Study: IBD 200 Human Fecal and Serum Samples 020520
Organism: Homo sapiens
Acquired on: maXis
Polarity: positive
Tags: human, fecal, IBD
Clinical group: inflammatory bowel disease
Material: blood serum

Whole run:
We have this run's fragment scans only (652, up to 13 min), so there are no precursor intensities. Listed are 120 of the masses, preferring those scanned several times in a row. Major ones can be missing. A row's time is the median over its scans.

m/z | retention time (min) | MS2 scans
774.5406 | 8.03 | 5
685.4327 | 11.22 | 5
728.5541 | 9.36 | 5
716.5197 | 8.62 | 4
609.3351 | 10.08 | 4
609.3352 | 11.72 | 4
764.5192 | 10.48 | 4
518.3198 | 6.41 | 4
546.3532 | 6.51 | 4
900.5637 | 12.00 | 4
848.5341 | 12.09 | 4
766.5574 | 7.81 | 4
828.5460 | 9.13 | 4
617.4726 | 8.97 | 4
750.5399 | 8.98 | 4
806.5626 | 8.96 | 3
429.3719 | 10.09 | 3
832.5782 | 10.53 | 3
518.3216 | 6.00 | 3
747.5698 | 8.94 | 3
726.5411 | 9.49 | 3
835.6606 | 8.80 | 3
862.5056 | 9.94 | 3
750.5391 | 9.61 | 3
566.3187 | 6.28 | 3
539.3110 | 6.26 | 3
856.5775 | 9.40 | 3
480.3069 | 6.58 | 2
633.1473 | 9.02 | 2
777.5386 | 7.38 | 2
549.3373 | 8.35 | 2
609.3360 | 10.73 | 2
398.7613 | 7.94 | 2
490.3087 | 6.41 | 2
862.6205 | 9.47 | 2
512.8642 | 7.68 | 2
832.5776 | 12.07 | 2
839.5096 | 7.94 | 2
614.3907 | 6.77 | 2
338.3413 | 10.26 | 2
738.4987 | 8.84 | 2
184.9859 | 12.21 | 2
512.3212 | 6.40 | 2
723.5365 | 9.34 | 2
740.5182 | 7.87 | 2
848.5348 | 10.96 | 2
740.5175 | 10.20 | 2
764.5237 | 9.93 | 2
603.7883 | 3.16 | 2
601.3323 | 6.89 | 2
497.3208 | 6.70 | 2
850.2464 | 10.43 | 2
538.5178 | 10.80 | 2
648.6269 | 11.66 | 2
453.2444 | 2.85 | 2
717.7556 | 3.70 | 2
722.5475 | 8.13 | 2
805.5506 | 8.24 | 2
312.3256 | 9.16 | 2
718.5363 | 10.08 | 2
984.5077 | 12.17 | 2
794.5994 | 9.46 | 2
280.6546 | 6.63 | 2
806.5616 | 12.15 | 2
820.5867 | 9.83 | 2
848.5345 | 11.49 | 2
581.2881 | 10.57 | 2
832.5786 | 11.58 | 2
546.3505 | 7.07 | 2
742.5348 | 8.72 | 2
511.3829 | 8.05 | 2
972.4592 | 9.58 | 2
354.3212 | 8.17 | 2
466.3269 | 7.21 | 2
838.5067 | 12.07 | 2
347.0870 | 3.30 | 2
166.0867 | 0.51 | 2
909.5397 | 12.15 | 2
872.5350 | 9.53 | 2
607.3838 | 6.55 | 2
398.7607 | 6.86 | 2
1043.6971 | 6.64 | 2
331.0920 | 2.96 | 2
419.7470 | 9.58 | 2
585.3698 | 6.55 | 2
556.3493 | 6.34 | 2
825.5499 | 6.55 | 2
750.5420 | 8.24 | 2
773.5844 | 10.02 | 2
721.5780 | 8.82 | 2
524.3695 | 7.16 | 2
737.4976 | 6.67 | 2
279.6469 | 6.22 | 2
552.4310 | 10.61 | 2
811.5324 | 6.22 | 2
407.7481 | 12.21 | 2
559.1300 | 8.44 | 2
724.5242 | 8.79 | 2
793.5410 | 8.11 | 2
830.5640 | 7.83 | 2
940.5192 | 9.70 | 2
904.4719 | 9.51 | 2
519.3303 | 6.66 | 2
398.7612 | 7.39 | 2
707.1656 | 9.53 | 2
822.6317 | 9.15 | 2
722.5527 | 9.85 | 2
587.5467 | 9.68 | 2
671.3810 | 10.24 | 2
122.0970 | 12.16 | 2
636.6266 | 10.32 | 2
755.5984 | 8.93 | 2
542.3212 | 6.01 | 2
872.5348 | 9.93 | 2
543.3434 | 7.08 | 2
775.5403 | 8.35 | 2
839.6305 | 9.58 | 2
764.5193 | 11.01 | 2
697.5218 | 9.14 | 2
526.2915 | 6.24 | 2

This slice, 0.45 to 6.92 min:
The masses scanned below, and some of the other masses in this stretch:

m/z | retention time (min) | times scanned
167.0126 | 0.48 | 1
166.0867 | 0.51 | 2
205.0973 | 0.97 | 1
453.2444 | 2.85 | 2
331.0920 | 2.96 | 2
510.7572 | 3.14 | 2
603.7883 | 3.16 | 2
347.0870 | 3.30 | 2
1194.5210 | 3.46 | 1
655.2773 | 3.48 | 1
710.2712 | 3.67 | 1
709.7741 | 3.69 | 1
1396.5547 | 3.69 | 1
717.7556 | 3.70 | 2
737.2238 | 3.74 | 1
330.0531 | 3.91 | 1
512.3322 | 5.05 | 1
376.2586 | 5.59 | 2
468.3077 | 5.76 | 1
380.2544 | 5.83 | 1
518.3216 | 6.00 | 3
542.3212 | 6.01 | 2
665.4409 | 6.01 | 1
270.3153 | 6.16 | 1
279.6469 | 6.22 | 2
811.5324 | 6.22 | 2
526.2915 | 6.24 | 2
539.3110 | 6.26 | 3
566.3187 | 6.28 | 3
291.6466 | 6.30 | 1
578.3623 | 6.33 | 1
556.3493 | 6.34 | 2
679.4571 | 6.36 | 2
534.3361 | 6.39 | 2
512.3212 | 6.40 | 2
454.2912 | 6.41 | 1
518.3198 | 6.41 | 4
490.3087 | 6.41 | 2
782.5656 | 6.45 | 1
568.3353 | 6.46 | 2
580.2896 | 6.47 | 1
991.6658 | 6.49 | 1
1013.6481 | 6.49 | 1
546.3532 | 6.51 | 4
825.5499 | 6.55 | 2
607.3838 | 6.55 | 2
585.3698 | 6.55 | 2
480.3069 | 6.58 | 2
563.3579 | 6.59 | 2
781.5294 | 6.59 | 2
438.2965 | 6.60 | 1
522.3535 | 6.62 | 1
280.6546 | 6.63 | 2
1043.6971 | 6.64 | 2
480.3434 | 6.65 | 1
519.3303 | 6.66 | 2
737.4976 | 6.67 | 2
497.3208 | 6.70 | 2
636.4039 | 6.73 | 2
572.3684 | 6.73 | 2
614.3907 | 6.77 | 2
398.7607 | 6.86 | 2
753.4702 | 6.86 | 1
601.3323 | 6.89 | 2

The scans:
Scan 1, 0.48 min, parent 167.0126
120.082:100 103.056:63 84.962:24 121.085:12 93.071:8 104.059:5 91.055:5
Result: No annotation.

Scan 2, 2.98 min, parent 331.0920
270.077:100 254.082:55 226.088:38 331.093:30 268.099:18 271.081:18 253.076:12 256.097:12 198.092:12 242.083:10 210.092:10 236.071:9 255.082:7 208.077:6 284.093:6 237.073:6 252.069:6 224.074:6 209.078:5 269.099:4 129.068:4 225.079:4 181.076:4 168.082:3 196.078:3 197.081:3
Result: Fragment formulas: 270.077 C15H12NO4+, 254.082 C15H12NO3+, 226.088 C14H12NO2+. Likely COC(=O)c1c(C)nc(C)c(C(=O)O)c1-c1ccccc1[N+](=O)[O-] (C16H14N2O6, [M+H]+).
Structure candidates for C16H14N2O6 [M+H]+, most likely first: COC(=O)c1c(C)nc(C)c(C(=O)O)c1-c1ccccc1[N+](=O)[O-], p=0.72; none of these, p=0.28

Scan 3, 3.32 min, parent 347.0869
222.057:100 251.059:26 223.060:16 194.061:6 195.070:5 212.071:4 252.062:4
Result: Assigned ions: 251.059 C12H11O6+, 222.057 C14H8NO2+. [M+H]+ of C16H14N2O7; a weak lead is COC(=O)c1c(C)nc(CO)c(C(=O)O)c1-c1ccccc1[N+](=O)[O-] or something close to it.
Structure candidates for C16H14N2O7 [M+H]+, most likely first: COC(=O)c1c(C)nc(CO)c(C(=O)O)c1-c1ccccc1[N+](=O)[O-], p=0.35; COC(=O)c1c(C)nc(CO)c(C(=O)O)c1-c1cccc([N+](=O)[O-])c1 (in silico), p=0.04; none of these, p=0.61

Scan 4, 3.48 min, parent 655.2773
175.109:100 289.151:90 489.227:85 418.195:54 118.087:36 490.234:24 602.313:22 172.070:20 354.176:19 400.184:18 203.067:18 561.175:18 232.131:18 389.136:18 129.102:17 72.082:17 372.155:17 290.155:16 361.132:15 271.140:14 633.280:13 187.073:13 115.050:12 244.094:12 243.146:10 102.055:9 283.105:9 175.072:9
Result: Small ions: 118.087 C5H12NO2+, 115.050 C4H7N2O2+, 102.055 C4H8NO2+, 72.082 C4H10N+.

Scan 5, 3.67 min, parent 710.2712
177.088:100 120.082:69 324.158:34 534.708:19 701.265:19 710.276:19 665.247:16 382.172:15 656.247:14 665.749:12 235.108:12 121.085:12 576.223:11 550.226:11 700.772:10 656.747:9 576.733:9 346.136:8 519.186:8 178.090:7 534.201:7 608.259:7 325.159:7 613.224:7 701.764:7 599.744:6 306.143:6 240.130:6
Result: Mass differences fit 3 H2O to 656.247. Small ions: 120.082 C8H10N+.

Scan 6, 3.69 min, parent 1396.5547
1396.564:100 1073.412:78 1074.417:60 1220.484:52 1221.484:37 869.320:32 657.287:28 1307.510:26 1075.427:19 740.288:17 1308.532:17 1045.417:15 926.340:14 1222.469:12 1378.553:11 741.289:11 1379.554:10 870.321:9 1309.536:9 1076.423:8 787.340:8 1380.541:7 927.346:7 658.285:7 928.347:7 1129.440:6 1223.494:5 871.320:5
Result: Mass differences fit NH3 to 1379.554, H2O to 1378.553.

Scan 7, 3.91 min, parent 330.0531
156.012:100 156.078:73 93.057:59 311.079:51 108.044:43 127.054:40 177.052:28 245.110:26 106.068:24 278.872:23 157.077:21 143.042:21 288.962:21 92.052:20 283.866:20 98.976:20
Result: Candidate ion formulas, none certain: C15H12N3O4S+ 0.43.

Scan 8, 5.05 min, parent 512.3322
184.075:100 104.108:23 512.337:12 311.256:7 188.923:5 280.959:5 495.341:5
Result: A weak lead: LPC 16:0;O, C24H50NO8P, [M+H]+.

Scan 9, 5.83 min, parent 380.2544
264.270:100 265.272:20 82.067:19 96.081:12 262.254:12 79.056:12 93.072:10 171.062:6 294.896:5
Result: Likely the lipid SPBP 18:1;O2 (C18H38NO5P, [M+H]+). Much of the strong signal is not assigned to this ion.

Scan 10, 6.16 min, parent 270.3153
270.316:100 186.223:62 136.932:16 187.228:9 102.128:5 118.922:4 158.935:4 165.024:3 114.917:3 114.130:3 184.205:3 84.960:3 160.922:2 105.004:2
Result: Fragment formulas: 186.223 C12H28N+, 102.128 C6H16N+. Ion formula C18H40N+; adduct and structure open.

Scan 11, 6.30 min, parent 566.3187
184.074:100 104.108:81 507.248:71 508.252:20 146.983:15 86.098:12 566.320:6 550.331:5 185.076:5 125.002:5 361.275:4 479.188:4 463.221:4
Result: Peaks explained: 507.248 C25H41NaO7P+, 104.108 C5H14NO+. Ion formula C28H50NNaO7P+; adduct and structure open.

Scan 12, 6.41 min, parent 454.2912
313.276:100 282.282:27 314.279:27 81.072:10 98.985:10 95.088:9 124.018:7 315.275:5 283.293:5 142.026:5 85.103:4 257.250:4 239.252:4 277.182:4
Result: LPE 16:0, C21H44NO7P, [M+H]+; lysophosphatidylethanolamine by its class-specific fragments. The spectrum gives chain length, not branching or attachment site.

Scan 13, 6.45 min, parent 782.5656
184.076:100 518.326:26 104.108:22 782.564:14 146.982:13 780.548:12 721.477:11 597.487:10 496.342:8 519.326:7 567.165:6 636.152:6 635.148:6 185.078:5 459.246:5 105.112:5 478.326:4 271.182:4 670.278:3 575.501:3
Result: A weak lead: PC 36:4, C44H80NO8P, [M+H]+.

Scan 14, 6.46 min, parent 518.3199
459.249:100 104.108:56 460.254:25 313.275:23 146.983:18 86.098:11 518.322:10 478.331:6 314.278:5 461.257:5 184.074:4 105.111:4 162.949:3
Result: C24H50NO7P, seen as [M+Na]+: LPC 16:0. Branching and the place of the chain on the backbone are not determined.

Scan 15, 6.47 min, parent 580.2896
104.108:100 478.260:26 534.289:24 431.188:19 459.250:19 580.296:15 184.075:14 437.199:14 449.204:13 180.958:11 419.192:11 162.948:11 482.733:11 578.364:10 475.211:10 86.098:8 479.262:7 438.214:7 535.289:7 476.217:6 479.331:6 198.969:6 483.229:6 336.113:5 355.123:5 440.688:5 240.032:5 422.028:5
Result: Mass differences fit CH2O2 to 534.289. Small ions: 104.108 C5H14NO+, 86.098 C5H12N+.

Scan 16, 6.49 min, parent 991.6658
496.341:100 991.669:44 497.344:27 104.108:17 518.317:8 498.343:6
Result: Elutes with scan 14, and the two masses fit one molecule, C24H50NO7P, as [M+Na]+ there and [2M+H]+ here. So this ion is probably C48H101N2O14P2+.

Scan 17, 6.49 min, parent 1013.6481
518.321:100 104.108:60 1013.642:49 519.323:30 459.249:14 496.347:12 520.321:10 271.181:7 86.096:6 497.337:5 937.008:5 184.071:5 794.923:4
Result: Elutes with scan 14, and the two masses fit one molecule, C24H50NO7P, as [M+Na]+ there and [2M+Na]+ here. That would make the ion C48H100N2NaO14P2+.

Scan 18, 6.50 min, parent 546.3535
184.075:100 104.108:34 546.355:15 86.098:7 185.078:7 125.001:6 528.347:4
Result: lysophosphatidylcholine; LPC 20:3; C28H52NO7P; [M+H]+.

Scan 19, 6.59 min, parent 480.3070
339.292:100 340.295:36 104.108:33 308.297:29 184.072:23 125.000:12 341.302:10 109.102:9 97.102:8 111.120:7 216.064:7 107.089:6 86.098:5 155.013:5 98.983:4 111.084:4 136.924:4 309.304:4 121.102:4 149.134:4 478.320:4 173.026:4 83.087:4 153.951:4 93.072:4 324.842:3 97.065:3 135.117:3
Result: Ion formula C23H47NO7P+; adduct and structure open.

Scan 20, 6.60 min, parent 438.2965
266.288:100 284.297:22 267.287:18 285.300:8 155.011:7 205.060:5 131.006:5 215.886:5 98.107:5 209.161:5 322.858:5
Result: C21H45NO6P+; most likely C21H44NO6P as [M+H]+. No structure assigned.

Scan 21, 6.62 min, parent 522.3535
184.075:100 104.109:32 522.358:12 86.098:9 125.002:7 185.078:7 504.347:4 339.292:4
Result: [M+H]+ of LPC 18:1, C26H52NO7P (rule-based lipid annotation).

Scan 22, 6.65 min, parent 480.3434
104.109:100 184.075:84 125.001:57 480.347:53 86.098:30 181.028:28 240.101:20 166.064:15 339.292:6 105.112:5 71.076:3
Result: C24H51NO6P+; most likely C24H50NO6P as [M+H]+. No structure assigned.

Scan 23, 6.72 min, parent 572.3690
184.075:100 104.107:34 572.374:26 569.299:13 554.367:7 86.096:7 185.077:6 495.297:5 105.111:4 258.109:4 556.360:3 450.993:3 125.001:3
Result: A weak lead: LPC 22:4, C30H54NO7P, [M+H]+.

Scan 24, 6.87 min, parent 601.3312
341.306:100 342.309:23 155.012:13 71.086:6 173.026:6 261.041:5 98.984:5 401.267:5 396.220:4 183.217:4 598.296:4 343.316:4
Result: Peaks explained: 341.306 C21H41O3+, 155.012 C3H8O5P+, 98.984 H4O4P+, 71.086 C5H11+. Likely the lipid LPI 18:0 (C27H53O12P, [M+H]+).

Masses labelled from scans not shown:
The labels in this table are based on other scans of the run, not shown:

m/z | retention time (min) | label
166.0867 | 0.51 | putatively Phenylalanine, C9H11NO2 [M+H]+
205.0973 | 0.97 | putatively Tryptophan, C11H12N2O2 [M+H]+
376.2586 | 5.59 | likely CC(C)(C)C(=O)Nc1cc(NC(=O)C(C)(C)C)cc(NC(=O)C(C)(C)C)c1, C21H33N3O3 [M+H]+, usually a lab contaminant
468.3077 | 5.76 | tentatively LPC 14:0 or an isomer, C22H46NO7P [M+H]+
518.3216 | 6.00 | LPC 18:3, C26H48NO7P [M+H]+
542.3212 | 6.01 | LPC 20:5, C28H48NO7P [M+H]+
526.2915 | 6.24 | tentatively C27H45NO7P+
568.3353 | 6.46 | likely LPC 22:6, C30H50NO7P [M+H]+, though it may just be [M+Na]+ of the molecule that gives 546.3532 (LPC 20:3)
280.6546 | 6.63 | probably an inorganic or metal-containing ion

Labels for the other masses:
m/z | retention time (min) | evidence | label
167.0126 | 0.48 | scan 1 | not assigned
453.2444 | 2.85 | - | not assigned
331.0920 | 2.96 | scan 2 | likely COC(=O)c1c(C)nc(C)c(C(=O)O)c1-c1ccccc1[N+](=O)[O-], C16H14N2O6 [M+H]+
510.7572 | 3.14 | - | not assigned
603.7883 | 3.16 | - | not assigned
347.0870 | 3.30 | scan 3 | tentatively COC(=O)c1c(C)nc(CO)c(C(=O)O)c1-c1ccccc1[N+](=O)[O-] or an isomer, C16H14N2O7 [M+H]+
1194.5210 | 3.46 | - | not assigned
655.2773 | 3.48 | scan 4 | not assigned
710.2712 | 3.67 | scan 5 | not assigned
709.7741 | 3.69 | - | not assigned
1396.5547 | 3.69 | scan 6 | not assigned
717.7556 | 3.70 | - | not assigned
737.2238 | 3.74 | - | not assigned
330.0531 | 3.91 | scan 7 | not assigned
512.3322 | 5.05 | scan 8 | tentatively LPC 16:0;O, C24H50NO8P [M+H]+
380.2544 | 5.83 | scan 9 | likely SPBP 18:1;O2, C18H38NO5P [M+H]+ (the spectrum may be mixed)
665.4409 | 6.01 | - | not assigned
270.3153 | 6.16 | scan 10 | C18H40N+
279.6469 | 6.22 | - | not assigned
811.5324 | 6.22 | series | probably an ethoxylated polymer, one of a series 44.026 Da apart in neutral mass
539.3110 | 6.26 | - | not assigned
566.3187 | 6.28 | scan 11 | C28H50NNaO7P+
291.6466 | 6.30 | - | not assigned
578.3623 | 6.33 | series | probably an ethoxylated polymer, one of a series 44.026 Da apart in neutral mass
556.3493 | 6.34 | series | probably an ethoxylated polymer, one of a series 44.026 Da apart in neutral mass
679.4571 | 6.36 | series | probably an ethoxylated polymer, one of a series 44.026 Da apart in neutral mass
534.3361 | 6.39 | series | probably an ethoxylated polymer, one of a series 44.026 Da apart in neutral mass
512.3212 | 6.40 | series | probably an ethoxylated polymer, one of a series 44.026 Da apart in neutral mass
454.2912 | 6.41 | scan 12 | LPE 16:0, C21H44NO7P [M+H]+
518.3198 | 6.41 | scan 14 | putatively LPC 16:0, C24H50NO7P [M+Na]+
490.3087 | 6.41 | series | probably an ethoxylated polymer, one of a series 44.026 Da apart in neutral mass
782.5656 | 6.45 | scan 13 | tentatively PC 36:4, C44H80NO8P [M+H]+
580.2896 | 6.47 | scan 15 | not assigned
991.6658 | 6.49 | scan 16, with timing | probably [2M+H]+ of the molecule that gives 518.3198 (putatively LPC 16:0)
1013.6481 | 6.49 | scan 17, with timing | probably [2M+Na]+ of the molecule that gives 518.3198 (putatively LPC 16:0)
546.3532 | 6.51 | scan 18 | LPC 20:3, C28H52NO7P [M+H]+
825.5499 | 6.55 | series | probably an ethoxylated polymer, one of a series 44.026 Da apart in neutral mass
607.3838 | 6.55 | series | probably an ethoxylated polymer, one of a series 44.026 Da apart in neutral mass
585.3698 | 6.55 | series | probably an ethoxylated polymer, one of a series 44.026 Da apart in neutral mass
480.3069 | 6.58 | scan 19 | C23H47NO7P+
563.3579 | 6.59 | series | probably an ethoxylated polymer, one of a series 44.026 Da apart in neutral mass
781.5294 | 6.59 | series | probably an ethoxylated polymer, one of a series 44.026 Da apart in neutral mass
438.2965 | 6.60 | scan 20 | probably C21H44NO6P [M+H]+
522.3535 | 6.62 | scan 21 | LPC 18:1, C26H52NO7P [M+H]+
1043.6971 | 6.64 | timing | probably [2M+H]+ of the molecule that gives 522.3535 (LPC 18:1)
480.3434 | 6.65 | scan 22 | probably C24H50NO6P [M+H]+
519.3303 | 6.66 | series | probably an ethoxylated polymer, one of a series 44.026 Da apart in neutral mass
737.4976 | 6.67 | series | probably an ethoxylated polymer, one of a series 44.026 Da apart in neutral mass
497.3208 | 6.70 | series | probably an ethoxylated polymer, one of a series 44.026 Da apart in neutral mass
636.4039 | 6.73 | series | probably an ethoxylated polymer, one of a series 44.026 Da apart in neutral mass
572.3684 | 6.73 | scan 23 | tentatively LPC 22:4, C30H54NO7P [M+H]+
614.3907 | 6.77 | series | probably an ethoxylated polymer, one of a series 44.026 Da apart in neutral mass
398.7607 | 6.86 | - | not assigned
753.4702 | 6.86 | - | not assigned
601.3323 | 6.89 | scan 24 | likely LPI 18:0, C27H53O12P [M+H]+

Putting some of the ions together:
- At 6.41 min, 3 masses probably come from one molecule, putatively LPC 16:0 (C24H50NO7P): 518.3198 [M+Na]+, 991.6658 [2M+H]+ and 1013.6481 [2M+Na]+.
- At 6.62 min, 2 masses probably come from one molecule, LPC 18:1 (C26H52NO7P): 522.3535 [M+H]+ and 1043.6971 [2M+H]+.